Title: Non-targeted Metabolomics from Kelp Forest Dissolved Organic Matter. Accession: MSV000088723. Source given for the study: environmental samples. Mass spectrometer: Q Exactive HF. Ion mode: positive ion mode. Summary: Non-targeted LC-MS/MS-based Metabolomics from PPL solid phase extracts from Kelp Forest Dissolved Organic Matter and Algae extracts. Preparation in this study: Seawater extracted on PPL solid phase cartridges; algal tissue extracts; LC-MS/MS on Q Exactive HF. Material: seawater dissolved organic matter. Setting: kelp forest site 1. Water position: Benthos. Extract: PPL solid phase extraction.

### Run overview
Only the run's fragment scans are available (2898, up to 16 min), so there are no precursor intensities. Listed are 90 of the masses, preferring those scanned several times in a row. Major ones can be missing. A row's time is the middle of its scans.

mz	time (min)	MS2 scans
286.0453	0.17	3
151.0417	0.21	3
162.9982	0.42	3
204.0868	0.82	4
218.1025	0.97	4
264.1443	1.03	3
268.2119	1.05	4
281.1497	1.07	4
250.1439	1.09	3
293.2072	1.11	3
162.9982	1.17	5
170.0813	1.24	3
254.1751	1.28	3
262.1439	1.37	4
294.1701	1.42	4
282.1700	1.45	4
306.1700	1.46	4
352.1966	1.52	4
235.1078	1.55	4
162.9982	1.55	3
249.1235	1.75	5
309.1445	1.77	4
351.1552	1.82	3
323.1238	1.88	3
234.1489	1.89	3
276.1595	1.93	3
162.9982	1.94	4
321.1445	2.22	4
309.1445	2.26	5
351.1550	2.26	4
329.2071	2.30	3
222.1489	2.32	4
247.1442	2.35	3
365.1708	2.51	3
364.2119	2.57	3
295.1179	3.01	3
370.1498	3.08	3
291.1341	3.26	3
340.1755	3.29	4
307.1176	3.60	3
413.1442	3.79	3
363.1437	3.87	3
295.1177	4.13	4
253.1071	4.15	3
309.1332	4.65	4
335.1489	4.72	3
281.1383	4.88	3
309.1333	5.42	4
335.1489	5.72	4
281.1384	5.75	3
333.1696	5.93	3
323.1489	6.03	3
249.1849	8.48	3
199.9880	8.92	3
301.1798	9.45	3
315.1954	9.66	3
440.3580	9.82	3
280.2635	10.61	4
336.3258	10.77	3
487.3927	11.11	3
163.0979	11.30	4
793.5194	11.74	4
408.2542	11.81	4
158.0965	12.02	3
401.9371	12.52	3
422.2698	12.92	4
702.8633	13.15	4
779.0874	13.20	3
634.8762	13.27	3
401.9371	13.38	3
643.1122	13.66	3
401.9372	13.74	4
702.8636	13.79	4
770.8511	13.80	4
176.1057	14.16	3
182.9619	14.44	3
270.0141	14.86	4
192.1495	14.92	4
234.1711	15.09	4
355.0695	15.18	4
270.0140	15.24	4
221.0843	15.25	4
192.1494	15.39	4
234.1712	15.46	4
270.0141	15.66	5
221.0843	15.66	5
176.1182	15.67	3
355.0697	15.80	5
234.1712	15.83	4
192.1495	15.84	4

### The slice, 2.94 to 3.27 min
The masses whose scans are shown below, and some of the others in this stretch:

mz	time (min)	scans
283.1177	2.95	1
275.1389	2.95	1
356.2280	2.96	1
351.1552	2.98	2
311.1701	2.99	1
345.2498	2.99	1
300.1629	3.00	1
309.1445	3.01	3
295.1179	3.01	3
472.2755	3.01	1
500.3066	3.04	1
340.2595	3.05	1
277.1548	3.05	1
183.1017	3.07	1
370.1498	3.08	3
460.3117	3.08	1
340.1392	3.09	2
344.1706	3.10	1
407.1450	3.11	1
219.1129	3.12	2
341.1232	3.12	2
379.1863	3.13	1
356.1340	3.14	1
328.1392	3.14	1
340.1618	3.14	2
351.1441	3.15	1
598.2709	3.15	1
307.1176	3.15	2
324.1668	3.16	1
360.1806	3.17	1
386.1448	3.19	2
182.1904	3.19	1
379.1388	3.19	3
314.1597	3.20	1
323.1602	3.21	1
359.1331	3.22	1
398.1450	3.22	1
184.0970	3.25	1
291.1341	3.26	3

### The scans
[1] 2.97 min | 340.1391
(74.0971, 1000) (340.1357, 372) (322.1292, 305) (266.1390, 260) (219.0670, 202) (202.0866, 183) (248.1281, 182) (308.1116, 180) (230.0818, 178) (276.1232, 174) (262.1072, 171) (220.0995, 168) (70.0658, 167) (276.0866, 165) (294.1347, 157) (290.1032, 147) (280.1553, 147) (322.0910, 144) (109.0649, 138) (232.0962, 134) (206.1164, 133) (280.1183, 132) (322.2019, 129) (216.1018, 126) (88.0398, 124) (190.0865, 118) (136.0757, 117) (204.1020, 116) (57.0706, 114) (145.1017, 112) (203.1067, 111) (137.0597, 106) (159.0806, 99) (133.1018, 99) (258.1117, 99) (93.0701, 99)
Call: C16H22NO7+; most likely C16H21NO7 as [M+H]+. No structure assigned.
Annotated peaks:
  m/z 57.0706 C4H9+
  m/z 70.0658 C4H8N+
  m/z 74.0971 C4H12N+
  m/z 88.0398 C3H6NO2+
  m/z 93.0701 C7H9+
  m/z 109.0649 C7H9O+
  m/z 133.1018 C10H13+
  m/z 136.0757 C8H10NO+
  m/z 137.0597 C8H9O2+
  m/z 145.1017 C11H13+
  m/z 159.0806 C11H11O+
  m/z 190.0865 C11H12NO2+
  m/z 202.0866 C12H12NO2+
  m/z 203.1067 C13H15O2+
  m/z 204.1020 C12H14NO2+
  m/z 216.1018 C13H14NO2+
  m/z 230.0818 C13H12NO3+
  m/z 248.1281 C14H18NO3+
  m/z 262.1072 C14H16NO4+
  m/z 266.1390 C14H20NO4+
  m/z 276.0866 C14H14NO5+
  m/z 276.1232 C15H18NO4+
  m/z 280.1183 C14H18NO5+
  m/z 290.1032 C15H16NO5+
  m/z 294.1347 C15H20NO5+
  m/z 322.1292 C16H20NO6+

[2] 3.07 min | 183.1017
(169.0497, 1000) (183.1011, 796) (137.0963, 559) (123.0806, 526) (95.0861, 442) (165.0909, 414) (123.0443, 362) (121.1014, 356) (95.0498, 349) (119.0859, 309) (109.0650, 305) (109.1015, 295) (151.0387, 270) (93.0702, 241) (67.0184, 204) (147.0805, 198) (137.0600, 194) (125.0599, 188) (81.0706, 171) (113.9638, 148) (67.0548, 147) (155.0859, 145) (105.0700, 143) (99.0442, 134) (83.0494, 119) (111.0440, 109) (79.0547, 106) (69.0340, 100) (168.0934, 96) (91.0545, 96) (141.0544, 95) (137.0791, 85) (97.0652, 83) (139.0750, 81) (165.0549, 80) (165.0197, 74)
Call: C10H15O3+; most likely C10H14O3 as [M+H]+. No structure assigned. A better scan would help confirm this.
Annotated peaks:
  m/z 67.0184 C4H3O+
  m/z 67.0548 C5H7+
  m/z 69.0340 C4H5O+
  m/z 79.0547 C6H7+
  m/z 81.0706 C6H9+
  m/z 83.0494 C5H7O+
  m/z 91.0545 C7H7+
  m/z 93.0702 C7H9+
  m/z 95.0498 C6H7O+
  m/z 95.0861 C7H11+
  m/z 97.0652 C6H9O+
  m/z 99.0442 C5H7O2+
  m/z 105.0700 C8H9+
  m/z 109.0650 C7H9O+
  m/z 109.1015 C8H13+
  m/z 111.0440 C6H7O2+
  m/z 119.0859 C9H11+
  m/z 121.1014 C9H13+
  m/z 123.0443 C7H7O2+
  m/z 123.0806 C8H11O+
  m/z 125.0599 C7H9O2+
  m/z 137.0600 C8H9O2+
  m/z 137.0963 C9H13O+
  m/z 139.0750 C8H11O2+
  m/z 141.0544 C7H9O3+
  m/z 147.0805 C10H11O+
  m/z 165.0909 C10H13O2+
  m/z 183.1011 C10H15O3+ (precursor)

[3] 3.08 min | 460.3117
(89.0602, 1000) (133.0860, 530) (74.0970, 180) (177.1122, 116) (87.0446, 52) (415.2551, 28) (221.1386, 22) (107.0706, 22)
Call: Tentative composition C20H46NO10+.
Annotated peaks:
  m/z 87.0446 C4H7O2+
  m/z 89.0602 C4H9O2+
  m/z 133.0860 C6H13O3+
  m/z 177.1122 C8H17O4+
Chance of each structure for C20H42O10 [M+NH4]+:
  10% CC(C)(C)OOCCOCCOCCOCCOCCOCCOCCOCCO (in silico)
  4% PEG-10EO, CCOCCOCCOCCOCCOCCOCCOCCOCCOCCO
  86% not listed

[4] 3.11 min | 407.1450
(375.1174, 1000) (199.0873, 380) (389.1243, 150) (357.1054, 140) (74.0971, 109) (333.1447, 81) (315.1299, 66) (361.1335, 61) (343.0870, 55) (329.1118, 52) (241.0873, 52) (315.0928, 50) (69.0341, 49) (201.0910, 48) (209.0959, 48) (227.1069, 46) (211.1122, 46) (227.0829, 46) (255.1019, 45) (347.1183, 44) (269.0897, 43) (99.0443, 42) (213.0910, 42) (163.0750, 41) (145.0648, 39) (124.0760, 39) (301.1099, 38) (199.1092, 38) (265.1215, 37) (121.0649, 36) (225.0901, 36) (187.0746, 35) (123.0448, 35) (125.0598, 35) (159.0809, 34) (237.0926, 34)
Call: Tentative composition C19H23N2O8+. This ion alone may not settle the call.

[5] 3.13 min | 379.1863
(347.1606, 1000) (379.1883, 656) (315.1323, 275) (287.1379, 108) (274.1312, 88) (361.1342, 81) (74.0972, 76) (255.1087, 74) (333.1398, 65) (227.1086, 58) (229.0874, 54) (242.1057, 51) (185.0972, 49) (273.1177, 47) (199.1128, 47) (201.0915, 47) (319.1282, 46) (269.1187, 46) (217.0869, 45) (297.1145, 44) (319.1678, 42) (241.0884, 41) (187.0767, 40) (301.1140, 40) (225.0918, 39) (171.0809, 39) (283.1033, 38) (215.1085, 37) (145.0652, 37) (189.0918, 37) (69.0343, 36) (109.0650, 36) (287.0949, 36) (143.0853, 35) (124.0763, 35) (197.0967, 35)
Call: Precursor loses CH4O to 347.1606. Tentative formulas, best first: C19H27N2O6+, score 0.21.

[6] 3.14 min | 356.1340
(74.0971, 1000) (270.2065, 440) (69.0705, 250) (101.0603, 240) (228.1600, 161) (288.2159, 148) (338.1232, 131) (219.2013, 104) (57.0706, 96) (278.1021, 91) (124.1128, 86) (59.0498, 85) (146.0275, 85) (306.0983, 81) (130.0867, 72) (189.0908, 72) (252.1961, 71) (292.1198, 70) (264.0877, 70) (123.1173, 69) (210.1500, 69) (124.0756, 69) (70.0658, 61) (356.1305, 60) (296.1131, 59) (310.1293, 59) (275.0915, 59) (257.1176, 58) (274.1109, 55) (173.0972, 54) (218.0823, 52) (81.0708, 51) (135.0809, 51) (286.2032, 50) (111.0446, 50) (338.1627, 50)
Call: Tentative composition C16H22NO8+.
Annotated peaks:
  m/z 57.0706 C4H9+
  m/z 59.0498 C3H7O+
  m/z 69.0705 C5H9+
  m/z 70.0658 C4H8N+
  m/z 74.0971 C4H12N+
  m/z 81.0708 C6H9+
  m/z 101.0603 C5H9O2+
  m/z 111.0446 C6H7O2+
  m/z 123.1173 C9H15+
  m/z 124.0756 C7H10NO+
  m/z 124.1128 C8H14N+
  m/z 130.0867 C6H12NO2+
  m/z 135.0809 C9H11O+
  m/z 173.0972 C12H13O+
  m/z 189.0908 C12H13O2+
  m/z 210.1500 C12H20NO2+
  m/z 218.0823 C12H12NO3+
  m/z 264.0877 C13H14NO5+
  m/z 275.0915 C15H15O5+
  m/z 278.1021 C14H16NO5+
  m/z 296.1131 C14H18NO6+
  m/z 306.0983 C15H16NO6+
  m/z 310.1293 C15H20NO6+

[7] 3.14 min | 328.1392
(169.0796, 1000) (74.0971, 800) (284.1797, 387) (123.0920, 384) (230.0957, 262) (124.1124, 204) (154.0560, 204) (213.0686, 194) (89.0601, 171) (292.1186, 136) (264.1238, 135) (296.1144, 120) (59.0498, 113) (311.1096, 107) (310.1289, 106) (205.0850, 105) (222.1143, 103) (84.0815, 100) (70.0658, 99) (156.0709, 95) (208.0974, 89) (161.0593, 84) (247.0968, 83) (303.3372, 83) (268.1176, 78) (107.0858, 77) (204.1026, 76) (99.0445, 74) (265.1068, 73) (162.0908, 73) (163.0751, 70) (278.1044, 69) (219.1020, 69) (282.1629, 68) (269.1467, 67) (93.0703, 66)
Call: Ion formula C15H22NO7+; adduct and structure open. A better scan would help confirm this.

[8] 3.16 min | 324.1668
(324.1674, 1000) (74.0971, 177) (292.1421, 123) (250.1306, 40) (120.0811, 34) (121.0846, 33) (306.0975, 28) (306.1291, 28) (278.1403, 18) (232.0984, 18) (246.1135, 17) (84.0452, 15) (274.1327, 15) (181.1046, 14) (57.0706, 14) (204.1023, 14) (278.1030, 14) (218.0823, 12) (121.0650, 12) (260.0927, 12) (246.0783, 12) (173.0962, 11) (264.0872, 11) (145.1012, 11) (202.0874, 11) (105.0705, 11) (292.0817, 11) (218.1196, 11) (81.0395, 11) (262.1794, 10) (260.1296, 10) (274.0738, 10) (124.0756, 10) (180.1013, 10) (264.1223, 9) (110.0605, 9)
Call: Precursor loses CH4O to 292.1421. Fragments with one fitting formula: 173.0962 C12H13O+, 145.1012 C11H13+, 124.0756 C7H10NO+, 121.0650 C8H9O+, 120.0811 C8H10N+, 110.0605 C6H8NO+, 105.0705 C8H9+, 74.0971 C4H12N+.

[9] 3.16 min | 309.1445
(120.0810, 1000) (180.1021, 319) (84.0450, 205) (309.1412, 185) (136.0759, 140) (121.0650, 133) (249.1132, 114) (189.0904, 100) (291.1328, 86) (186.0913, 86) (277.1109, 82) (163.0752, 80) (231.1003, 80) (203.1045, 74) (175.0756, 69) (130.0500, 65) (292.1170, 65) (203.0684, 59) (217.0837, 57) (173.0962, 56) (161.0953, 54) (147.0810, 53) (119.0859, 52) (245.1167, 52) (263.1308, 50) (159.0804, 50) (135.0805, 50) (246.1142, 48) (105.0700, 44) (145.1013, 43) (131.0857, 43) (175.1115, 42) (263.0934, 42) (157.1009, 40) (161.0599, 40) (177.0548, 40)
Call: C15H21N2O5+; most likely C15H20N2O5 as [M+H]+. No structure assigned. Class: Carboxylic acids and derivatives.
Annotated peaks:
  m/z 84.0450 C4H6NO+
  m/z 105.0700 C8H9+
  m/z 119.0859 C9H11+
  m/z 120.0810 C8H10N+
  m/z 121.0650 C8H9O+
  m/z 130.0500 C5H8NO3+
  m/z 131.0857 C10H11+
  m/z 135.0805 C9H11O+
  m/z 136.0759 C8H10NO+
  m/z 145.1013 C11H13+
  m/z 147.0810 C10H11O+
  m/z 157.1009 C12H13+
  m/z 159.0804 C11H11O+
  m/z 163.0752 C10H11O2+
  m/z 173.0962 C12H13O+
  m/z 175.0756 C11H11O2+
  m/z 175.1115 C12H15O+
  m/z 180.1021 C10H14NO2+
  m/z 186.0913 C12H12NO+
  m/z 249.1132 C14H17O4+
Chance of each structure for C15H20N2O5 [M+H]+:
  23% COC(=O)C(Cc1ccccc1)NC(=O)CCC(N)C(=O)O (in silico)
  77% not listed

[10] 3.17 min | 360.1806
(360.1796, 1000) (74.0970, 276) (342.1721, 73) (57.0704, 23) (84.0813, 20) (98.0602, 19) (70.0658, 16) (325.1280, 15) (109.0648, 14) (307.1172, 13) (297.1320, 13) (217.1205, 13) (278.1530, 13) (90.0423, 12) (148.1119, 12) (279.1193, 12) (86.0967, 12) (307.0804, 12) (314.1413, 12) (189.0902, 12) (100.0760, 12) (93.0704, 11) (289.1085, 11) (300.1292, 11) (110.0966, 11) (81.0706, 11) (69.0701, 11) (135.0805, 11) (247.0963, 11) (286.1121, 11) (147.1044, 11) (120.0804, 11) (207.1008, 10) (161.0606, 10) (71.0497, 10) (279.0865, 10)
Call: [M+H]+ of C20H25NO5; best candidate, uncertain: CCN(CC)Cc1c(O)ccc(C(=O)COc2cccc(OC)c2)c1O.
Annotated peaks:
  m/z 57.0704 C4H9+
  m/z 70.0658 C4H8N+
  m/z 74.0970 C4H12N+
  m/z 81.0706 C6H9+
  m/z 84.0813 C5H10N+
  m/z 86.0967 C5H12N+
  m/z 93.0704 C7H9+
  m/z 98.0602 C5H8NO+
  m/z 100.0760 C5H10NO+
  m/z 109.0648 C7H9O+
  m/z 110.0966 C7H12N+
  m/z 148.1119 C10H14N+
  m/z 289.1085 C16H17O5+
  m/z 360.1796 C20H26NO5+ (precursor)
Chance of each structure for C20H25NO5 [M+H]+:
  51% CCN(CC)Cc1c(O)ccc(C(=O)COc2cccc(OC)c2)c1O
  4% COc1ccc(OC)c(NC(=O)c2oc3c(c2C)C(O)CC(C)(C)C3)c1
  45% not listed

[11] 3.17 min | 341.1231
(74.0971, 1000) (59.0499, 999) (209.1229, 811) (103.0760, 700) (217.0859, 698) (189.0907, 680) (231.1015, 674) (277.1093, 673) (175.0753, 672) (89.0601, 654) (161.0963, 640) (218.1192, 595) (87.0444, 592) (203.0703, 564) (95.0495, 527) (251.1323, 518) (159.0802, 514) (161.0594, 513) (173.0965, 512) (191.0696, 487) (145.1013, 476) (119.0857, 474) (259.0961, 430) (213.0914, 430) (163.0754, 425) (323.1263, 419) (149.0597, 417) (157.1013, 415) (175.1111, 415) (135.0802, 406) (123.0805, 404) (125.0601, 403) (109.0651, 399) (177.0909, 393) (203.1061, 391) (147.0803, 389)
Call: Tentative composition C16H21O8+.
Annotated peaks:
  m/z 59.0499 C3H7O+
  m/z 87.0444 C4H7O2+
  m/z 89.0601 C4H9O2+
  m/z 95.0495 C6H7O+
  m/z 103.0760 C5H11O2+
  m/z 109.0651 C7H9O+
  m/z 119.0857 C9H11+
  m/z 123.0805 C8H11O+
  m/z 125.0601 C7H9O2+
  m/z 135.0802 C9H11O+
  m/z 145.1013 C11H13+
  m/z 147.0803 C10H11O+
  m/z 149.0597 C9H9O2+
  m/z 157.1013 C12H13+
  m/z 159.0802 C11H11O+
  m/z 161.0594 C10H9O2+
  m/z 161.0963 C11H13O+
  m/z 163.0754 C10H11O2+
  m/z 173.0965 C12H13O+
  m/z 175.0753 C11H11O2+
  m/z 177.0909 C11H13O2+
  m/z 189.0907 C12H13O2+
  m/z 203.0703 C12H11O3+
  m/z 213.0914 C14H13O2+
  m/z 217.0859 C13H13O3+
  m/z 231.1015 C14H15O3+

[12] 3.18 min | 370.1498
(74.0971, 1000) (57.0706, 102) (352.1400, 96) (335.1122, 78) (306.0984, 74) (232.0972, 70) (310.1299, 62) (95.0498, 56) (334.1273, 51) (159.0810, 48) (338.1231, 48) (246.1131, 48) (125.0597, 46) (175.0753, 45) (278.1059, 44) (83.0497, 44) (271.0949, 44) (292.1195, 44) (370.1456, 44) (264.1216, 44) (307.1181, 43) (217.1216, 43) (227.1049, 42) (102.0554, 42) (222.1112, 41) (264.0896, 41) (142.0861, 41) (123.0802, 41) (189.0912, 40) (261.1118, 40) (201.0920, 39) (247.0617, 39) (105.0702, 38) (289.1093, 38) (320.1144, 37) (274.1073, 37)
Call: Tentative composition C17H24NO8+.
Annotated peaks:
  m/z 57.0706 C4H9+
  m/z 74.0971 C4H12N+
  m/z 83.0497 C5H7O+
  m/z 95.0498 C6H7O+
  m/z 102.0554 C4H8NO2+
  m/z 123.0802 C8H11O+
  m/z 125.0597 C7H9O2+
  m/z 142.0861 C7H12NO2+
  m/z 159.0810 C11H11O+
  m/z 175.0753 C11H11O2+
  m/z 189.0912 C12H13O2+
  m/z 232.0972 C13H14NO3+
  m/z 246.1131 C14H16NO3+
  m/z 292.1195 C15H18NO5+
  m/z 306.0984 C15H16NO6+
  m/z 307.1181 C16H19O6+
  m/z 310.1299 C15H20NO6+
  m/z 352.1400 C17H22NO7+

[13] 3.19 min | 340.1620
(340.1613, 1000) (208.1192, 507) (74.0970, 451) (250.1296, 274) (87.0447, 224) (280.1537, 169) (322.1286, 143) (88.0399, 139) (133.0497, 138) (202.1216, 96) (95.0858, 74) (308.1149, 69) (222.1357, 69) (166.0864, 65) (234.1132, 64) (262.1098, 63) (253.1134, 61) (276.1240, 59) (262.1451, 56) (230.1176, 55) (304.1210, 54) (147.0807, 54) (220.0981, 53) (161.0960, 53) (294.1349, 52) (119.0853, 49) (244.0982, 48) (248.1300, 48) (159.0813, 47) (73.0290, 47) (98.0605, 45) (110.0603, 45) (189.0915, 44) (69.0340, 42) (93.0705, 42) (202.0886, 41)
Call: Precursor loses C5H8O4 to 208.1192. Fragments with one fitting formula: 133.0497 C5H9O4+, 110.0603 C6H8NO+, 98.0605 C5H8NO+, 95.0858 C7H11+, 93.0705 C7H9+, 88.0399 C3H6NO2+, 87.0447 C4H7O2+, 74.0970 C4H12N+, 73.0290 C3H5O2+, 69.0340 C4H5O+.

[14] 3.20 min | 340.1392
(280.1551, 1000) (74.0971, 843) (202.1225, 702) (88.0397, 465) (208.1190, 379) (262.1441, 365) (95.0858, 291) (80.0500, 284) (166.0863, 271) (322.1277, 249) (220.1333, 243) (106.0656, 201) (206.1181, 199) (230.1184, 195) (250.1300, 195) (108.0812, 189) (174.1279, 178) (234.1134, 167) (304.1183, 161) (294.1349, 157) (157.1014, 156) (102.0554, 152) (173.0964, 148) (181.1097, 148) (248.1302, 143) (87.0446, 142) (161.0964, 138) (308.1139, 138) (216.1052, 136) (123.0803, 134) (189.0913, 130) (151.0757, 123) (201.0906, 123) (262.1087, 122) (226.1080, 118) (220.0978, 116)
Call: C16H22NO7+; most likely C16H21NO7 as [M+H]+. No structure assigned.
Annotated peaks:
  m/z 74.0971 C4H12N+
  m/z 80.0500 C5H6N+
  m/z 87.0446 C4H7O2+
  m/z 88.0397 C3H6NO2+
  m/z 95.0858 C7H11+
  m/z 102.0554 C4H8NO2+
  m/z 106.0656 C7H8N+
  m/z 108.0812 C7H10N+
  m/z 123.0803 C8H11O+
  m/z 151.0757 C9H11O2+
  m/z 157.1014 C12H13+
  m/z 161.0964 C11H13O+
  m/z 166.0863 C9H12NO2+
  m/z 173.0964 C12H13O+
  m/z 174.1279 C12H16N+
  m/z 181.1097 C10H15NO2+•
  m/z 189.0913 C12H13O2+
  m/z 201.0906 C13H13O2+
  m/z 202.1225 C13H16NO+
  m/z 206.1181 C12H16NO2+
  m/z 208.1190 C8H18NO5+
  m/z 220.0978 C12H14NO3+
  m/z 220.1333 C13H18NO2+
  m/z 226.1080 C11H16NO4+
  m/z 230.1184 C14H16NO2+
  m/z 234.1134 C13H16NO3+
  m/z 262.1087 C14H16NO4+
  m/z 262.1441 C15H20NO3+
  m/z 294.1349 C15H20NO5+
  m/z 304.1183 C16H18NO5+
  m/z 308.1139 C15H18NO6+

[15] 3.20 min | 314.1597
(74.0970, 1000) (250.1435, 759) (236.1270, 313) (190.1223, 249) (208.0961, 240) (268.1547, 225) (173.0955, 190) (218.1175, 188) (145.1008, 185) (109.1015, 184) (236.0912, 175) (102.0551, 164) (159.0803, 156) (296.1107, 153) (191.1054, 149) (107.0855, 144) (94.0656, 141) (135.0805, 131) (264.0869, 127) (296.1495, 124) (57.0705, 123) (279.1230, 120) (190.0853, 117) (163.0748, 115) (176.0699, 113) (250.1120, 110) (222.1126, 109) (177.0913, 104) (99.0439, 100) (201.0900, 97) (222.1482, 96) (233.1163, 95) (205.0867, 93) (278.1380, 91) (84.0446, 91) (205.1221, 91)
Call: C15H24NO6+; most likely C15H23NO6 as [M+H]+. No structure assigned.
Annotated peaks:
  m/z 57.0705 C4H9+
  m/z 74.0970 C4H12N+
  m/z 84.0446 C4H6NO+
  m/z 94.0656 C6H8N+
  m/z 99.0439 C5H7O2+
  m/z 102.0551 C4H8NO2+
  m/z 107.0855 C8H11+
  m/z 109.1015 C8H13+
  m/z 135.0805 C9H11O+
  m/z 145.1008 C11H13+
  m/z 159.0803 C11H11O+
  m/z 163.0748 C10H11O2+
  m/z 173.0955 C12H13O+
  m/z 177.0913 C11H13O2+
  m/z 190.1223 C12H16NO+
  m/z 205.0867 C12H13O3+
  m/z 205.1221 C13H17O2+
  m/z 218.1175 C13H16NO2+
  m/z 222.1126 C12H16NO3+
  m/z 250.1435 C14H20NO3+
  m/z 268.1547 C14H22NO4+
  m/z 279.1230 C15H19O5+
  m/z 296.1495 C15H22NO5+

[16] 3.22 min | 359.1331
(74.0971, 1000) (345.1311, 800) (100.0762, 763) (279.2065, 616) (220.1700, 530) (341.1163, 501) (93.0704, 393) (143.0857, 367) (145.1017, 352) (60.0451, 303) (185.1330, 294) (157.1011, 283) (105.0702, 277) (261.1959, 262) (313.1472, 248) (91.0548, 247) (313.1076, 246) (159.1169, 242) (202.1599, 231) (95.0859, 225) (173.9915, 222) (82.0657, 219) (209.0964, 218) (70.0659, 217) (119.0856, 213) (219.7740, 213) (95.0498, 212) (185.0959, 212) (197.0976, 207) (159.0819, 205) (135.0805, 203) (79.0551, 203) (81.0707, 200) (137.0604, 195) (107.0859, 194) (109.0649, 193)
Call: Fragments with one fitting formula: 159.1169 C12H15+, 145.1017 C11H13+, 143.0857 C11H11+, 137.0604 C8H9O2+, 135.0805 C9H11O+, 119.0856 C9H11+, 109.0649 C7H9O+, 107.0859 C8H11+, 105.0702 C8H9+, 100.0762 C5H10NO+, 95.0859 C7H11+, 95.0498 C6H7O+, 93.0704 C7H9+, 91.0548 C7H7+, 82.0657 C5H8N+, 74.0971 C4H12N+.

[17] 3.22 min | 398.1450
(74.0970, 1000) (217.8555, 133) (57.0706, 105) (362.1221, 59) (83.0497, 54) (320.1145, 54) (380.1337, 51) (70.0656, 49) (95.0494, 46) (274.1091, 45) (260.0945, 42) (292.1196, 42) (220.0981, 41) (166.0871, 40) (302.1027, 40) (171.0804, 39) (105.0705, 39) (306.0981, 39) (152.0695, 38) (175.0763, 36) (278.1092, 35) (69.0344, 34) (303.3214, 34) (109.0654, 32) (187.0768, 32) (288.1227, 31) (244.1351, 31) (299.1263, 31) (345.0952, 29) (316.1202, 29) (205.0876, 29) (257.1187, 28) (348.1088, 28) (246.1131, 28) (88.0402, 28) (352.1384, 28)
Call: Tentative composition C18H24NO9+. This ion alone may not settle the call.
Annotated peaks:
  m/z 57.0706 C4H9+
  m/z 70.0656 C4H8N+
  m/z 74.0970 C4H12N+
  m/z 83.0497 C5H7O+
  m/z 95.0494 C6H7O+
  m/z 166.0871 C9H12NO2+
  m/z 220.0981 C12H14NO3+
  m/z 292.1196 C15H18NO5+
  m/z 320.1145 C16H18NO6+

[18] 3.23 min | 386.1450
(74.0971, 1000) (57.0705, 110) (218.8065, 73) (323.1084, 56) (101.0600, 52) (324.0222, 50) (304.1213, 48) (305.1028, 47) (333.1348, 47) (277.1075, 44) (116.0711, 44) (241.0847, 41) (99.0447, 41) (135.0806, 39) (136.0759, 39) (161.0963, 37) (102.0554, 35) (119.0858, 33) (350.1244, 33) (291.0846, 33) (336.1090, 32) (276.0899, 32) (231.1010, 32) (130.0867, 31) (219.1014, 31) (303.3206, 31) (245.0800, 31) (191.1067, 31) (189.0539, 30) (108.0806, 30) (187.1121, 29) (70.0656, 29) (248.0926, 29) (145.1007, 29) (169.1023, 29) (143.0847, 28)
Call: Tentative composition C17H24NO9+. A better scan would help confirm this.
Annotated peaks:
  m/z 57.0705 C4H9+
  m/z 74.0971 C4H12N+
  m/z 99.0447 C5H7O2+
  m/z 101.0600 C5H9O2+
  m/z 116.0711 C5H10NO2+
  m/z 277.1075 C15H17O5+
  m/z 305.1028 C16H17O6+

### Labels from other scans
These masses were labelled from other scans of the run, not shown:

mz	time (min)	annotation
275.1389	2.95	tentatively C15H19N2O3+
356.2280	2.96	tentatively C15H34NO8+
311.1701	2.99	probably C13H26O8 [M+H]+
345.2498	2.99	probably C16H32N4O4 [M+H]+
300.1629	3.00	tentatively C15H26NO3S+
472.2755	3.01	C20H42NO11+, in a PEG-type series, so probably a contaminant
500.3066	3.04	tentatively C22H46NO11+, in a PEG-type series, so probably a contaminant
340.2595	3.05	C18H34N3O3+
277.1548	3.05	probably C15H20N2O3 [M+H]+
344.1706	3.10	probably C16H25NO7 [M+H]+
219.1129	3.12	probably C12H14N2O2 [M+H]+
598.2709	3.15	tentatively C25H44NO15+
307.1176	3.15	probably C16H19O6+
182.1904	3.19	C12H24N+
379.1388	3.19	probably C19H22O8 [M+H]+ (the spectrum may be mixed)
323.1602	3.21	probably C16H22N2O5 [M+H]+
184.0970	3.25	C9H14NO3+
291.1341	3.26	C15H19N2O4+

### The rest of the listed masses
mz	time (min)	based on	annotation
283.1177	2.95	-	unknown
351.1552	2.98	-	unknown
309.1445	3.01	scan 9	probably C15H20N2O5 [M+H]+
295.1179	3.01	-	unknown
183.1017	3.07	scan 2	probably C10H14O3 [M+H]+
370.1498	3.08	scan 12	tentatively C17H24NO8+
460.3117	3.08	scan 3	tentatively C20H46NO10+, in a PEG-type series, so probably a contaminant
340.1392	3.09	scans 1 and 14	probably C16H21NO7 [M+H]+
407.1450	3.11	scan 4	tentatively C19H23N2O8+
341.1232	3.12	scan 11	tentatively C16H21O8+
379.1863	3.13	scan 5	unknown
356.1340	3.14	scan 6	tentatively C16H22NO8+
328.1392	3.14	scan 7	probably C15H22NO7+
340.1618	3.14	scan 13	unknown
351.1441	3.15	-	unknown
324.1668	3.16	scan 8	unknown
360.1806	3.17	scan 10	tentatively CCN(CC)Cc1c(O)ccc(C(=O)COc2cccc(OC)c2)c1O, C20H25NO5 [M+H]+
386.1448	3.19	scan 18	tentatively C17H24NO9+
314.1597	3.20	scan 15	probably C15H23NO6 [M+H]+
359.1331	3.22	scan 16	unknown
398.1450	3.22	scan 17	tentatively C18H24NO9+